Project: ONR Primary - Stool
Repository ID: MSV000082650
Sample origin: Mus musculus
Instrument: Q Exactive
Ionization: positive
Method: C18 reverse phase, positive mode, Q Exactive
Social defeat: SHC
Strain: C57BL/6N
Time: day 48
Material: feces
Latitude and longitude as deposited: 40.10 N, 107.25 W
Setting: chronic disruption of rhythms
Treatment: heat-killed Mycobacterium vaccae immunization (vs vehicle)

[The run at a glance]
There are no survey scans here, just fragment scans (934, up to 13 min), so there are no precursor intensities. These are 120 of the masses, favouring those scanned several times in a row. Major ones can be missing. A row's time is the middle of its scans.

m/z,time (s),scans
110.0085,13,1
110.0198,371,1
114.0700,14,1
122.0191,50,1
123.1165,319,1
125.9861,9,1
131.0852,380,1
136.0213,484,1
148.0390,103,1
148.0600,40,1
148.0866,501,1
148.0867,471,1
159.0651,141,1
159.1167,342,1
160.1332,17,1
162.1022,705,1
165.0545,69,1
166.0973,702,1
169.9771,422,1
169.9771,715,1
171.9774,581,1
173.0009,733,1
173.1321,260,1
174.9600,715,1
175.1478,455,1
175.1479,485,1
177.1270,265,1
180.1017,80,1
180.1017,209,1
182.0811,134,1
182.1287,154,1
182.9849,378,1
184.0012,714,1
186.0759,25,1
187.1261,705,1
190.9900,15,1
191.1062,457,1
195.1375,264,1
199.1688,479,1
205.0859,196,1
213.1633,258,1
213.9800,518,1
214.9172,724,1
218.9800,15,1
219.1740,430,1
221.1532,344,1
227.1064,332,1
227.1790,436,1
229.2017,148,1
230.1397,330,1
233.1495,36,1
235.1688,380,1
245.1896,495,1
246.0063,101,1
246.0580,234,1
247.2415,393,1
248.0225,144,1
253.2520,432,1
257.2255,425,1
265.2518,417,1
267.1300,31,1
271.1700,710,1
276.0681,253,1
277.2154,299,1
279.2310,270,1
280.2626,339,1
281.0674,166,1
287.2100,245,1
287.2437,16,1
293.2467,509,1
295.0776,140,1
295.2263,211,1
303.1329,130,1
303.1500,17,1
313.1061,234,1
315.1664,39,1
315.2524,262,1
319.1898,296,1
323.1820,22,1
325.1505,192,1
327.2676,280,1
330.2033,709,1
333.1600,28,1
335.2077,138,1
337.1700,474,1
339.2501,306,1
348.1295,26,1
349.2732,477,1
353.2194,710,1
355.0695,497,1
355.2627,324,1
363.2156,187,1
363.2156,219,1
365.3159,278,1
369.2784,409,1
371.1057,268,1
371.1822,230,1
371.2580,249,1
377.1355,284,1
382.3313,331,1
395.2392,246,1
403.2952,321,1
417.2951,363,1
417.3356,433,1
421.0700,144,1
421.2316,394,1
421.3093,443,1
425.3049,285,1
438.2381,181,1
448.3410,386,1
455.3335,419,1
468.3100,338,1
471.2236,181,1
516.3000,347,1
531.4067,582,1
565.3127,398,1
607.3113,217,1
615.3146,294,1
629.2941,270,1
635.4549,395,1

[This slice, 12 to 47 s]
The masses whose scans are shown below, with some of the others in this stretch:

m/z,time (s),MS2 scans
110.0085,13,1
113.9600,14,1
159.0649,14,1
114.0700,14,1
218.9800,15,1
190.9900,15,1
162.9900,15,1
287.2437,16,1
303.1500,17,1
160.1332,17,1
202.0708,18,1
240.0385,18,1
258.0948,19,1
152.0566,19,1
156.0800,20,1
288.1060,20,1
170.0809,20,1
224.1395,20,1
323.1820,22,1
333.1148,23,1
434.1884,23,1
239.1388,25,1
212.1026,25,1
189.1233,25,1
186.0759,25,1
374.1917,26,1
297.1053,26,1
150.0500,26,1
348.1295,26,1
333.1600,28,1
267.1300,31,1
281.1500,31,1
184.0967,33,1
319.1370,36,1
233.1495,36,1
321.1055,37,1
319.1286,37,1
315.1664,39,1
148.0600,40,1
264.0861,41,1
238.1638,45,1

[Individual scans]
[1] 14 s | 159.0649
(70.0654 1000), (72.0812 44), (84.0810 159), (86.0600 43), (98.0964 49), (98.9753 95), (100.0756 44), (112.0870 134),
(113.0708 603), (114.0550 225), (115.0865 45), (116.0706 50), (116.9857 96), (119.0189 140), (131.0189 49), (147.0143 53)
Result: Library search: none. No confident formula. Small ions: 114.0550 C5H8NO2+, 113.0708 C5H9N2O+.

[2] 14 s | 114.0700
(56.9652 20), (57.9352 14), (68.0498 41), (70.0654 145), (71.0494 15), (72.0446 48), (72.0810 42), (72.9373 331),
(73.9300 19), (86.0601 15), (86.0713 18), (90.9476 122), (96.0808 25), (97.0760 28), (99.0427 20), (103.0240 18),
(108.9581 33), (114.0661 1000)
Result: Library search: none. No confident formula.

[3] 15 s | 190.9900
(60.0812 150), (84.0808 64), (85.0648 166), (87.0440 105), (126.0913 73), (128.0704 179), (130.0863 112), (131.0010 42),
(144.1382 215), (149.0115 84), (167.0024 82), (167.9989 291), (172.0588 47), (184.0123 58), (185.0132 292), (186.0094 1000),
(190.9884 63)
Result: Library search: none. No confident formula.

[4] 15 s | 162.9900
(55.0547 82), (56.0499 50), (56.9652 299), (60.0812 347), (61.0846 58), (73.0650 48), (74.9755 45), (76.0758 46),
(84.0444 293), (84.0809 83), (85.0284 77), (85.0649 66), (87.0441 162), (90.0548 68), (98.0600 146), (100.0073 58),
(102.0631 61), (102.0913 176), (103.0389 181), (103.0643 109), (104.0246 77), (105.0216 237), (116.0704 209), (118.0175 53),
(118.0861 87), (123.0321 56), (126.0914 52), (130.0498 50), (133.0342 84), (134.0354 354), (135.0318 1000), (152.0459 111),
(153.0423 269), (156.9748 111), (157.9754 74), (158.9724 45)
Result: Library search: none. No confident formula.

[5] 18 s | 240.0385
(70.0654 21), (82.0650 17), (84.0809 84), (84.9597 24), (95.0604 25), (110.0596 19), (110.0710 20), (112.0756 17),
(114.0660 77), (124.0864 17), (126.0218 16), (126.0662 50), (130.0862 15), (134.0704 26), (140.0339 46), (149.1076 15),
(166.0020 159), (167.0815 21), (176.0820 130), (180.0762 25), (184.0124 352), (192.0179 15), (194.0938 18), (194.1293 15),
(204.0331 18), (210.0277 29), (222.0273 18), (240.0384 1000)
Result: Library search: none. No confident formula. Small ions: 126.0662 C5H8N3O+, 114.0660 C4H8N3O+.

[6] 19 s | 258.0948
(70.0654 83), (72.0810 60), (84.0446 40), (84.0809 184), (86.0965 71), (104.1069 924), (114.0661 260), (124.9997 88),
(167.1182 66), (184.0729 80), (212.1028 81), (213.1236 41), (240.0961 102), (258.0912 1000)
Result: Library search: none. No confident formula. Small ions: 114.0661 C4H8N3O+, 104.1069 C5H14NO+, 86.0965 C5H12N+, 84.0809 C5H10N+, 70.0654 C4H8N+.

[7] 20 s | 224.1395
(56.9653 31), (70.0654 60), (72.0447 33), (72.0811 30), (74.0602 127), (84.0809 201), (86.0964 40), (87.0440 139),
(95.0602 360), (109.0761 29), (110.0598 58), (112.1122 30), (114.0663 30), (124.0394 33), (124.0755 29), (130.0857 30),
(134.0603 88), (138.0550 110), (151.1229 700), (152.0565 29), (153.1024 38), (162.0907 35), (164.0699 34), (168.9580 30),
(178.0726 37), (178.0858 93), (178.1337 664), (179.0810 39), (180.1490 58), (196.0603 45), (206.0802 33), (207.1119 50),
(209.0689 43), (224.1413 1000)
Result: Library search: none. Candidate ion formulas, none certain: C11H18N3O2+ 0.86. If right, neutral C11H17N3O2, [M+H]+. Losses from the precursor: CH2O2 to 178.1337. Small ions: 151.1229 C9H15N2+, 95.0602 C5H7N2+, 87.0440 C4H7O2+, 84.0809 C5H10N+, 74.0602 C3H8NO+.

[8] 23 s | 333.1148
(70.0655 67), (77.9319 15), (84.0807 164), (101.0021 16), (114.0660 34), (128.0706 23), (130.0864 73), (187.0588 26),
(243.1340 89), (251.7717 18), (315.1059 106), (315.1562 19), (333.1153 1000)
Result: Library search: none. No confident formula. Small ions: 130.0864 C6H12NO2+, 128.0706 C6H10NO2+, 114.0660 C4H8N3O+, 84.0807 C5H10N+, 70.0655 C4H8N+.

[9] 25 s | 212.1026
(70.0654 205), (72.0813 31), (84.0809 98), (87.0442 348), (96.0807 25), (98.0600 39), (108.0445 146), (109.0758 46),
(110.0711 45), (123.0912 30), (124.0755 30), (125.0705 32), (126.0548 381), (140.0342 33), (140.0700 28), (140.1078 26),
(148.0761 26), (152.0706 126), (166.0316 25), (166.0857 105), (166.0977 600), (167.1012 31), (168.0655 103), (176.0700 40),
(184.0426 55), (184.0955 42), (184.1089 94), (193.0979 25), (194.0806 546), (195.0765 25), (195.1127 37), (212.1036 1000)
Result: Best ion formula, uncertain: C9H14N3O3+.

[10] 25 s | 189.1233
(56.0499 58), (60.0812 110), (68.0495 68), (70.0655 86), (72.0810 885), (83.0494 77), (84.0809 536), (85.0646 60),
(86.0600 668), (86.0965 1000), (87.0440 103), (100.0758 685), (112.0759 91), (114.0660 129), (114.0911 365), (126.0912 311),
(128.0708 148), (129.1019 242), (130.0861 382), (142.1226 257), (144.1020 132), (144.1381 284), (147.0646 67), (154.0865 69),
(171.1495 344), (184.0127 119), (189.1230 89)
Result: Peaks explained: 86.0965 C5H12N+, 72.0810 C4H10N+. Likely formula C8H16N2O3 ([M+H]+, ion C8H17N2O3+).

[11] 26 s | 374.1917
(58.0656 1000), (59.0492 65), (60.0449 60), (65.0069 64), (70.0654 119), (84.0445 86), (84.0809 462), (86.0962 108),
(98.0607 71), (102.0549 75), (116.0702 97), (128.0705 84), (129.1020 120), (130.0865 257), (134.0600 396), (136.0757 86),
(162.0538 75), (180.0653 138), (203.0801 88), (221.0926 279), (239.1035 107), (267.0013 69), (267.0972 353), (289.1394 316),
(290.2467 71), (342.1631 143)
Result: Best ion formula, uncertain: C16H28N3O7+. Another ion of the same compound would help confirm this.

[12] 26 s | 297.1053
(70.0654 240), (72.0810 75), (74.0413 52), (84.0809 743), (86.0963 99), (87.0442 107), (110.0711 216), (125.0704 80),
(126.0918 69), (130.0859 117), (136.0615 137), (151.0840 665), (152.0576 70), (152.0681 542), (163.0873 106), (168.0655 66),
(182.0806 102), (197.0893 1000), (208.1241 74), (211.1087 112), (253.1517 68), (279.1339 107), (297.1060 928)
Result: Likely formula C11H18N2O6 ([M+Na]+, ion C11H18N2NaO6+). Likely class: Carboxylic acids and derivatives. A better scan would help confirm this.
Structure candidates for C11H18N2O6 [M+Na]+, most likely first: 0.10 CC(=O)NCCCC(NC(=O)CCC(=O)O)C(=O)O (in silico); 0.90 other

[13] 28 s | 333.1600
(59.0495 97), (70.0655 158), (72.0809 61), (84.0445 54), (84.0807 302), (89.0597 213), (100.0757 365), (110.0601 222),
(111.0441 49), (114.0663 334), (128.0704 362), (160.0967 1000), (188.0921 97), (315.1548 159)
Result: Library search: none. No confident formula. Small ions: 160.0967 C7H14NO3+, 128.0704 C6H10NO2+, 114.0663 C4H8N3O+, 100.0757 C5H10NO+, 84.0807 C5H10N+.

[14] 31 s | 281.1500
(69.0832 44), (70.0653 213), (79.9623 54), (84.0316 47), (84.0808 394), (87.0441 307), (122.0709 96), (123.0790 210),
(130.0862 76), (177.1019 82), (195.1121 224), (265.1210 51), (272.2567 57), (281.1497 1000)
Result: Best ion formula, uncertain: C14H21N2O4+. A better scan would help confirm this.

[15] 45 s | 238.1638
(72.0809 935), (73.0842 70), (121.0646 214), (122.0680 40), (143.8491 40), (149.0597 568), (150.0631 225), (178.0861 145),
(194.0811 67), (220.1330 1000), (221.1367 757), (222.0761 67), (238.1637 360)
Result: Likely formula C13H20N2O2 ([M+H]+, ion C13H21N2O2+). Likely class: Benzene and substituted derivatives. The selected precursor is its M+1 isotope peak.

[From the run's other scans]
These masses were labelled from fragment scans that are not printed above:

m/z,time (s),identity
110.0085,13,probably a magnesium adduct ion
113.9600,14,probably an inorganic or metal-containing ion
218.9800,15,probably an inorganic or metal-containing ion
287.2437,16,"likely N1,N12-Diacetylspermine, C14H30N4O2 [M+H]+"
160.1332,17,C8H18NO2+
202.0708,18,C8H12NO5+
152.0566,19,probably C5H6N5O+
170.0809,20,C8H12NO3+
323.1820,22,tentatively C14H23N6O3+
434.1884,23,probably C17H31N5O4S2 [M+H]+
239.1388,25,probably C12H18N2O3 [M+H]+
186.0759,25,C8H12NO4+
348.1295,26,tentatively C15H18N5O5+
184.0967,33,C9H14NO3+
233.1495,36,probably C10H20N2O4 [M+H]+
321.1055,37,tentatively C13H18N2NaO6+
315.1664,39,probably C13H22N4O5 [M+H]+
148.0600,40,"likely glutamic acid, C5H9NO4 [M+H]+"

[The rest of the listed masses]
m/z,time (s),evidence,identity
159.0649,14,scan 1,unlabelled
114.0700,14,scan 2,unlabelled
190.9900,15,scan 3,unlabelled
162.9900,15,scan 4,unlabelled
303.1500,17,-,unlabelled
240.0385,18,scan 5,unlabelled
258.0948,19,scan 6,unlabelled
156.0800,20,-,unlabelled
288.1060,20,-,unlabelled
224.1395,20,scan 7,unlabelled
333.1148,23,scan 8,unlabelled
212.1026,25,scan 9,tentatively C9H14N3O3+
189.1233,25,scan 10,probably C8H16N2O3 [M+H]+
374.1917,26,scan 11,tentatively C16H28N3O7+
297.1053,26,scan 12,probably C11H18N2O6 [M+Na]+
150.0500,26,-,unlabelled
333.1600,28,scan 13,unlabelled
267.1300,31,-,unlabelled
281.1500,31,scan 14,tentatively C14H21N2O4+
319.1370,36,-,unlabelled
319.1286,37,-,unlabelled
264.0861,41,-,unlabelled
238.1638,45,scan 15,perhaps an isotope peak of C13H21N2O2+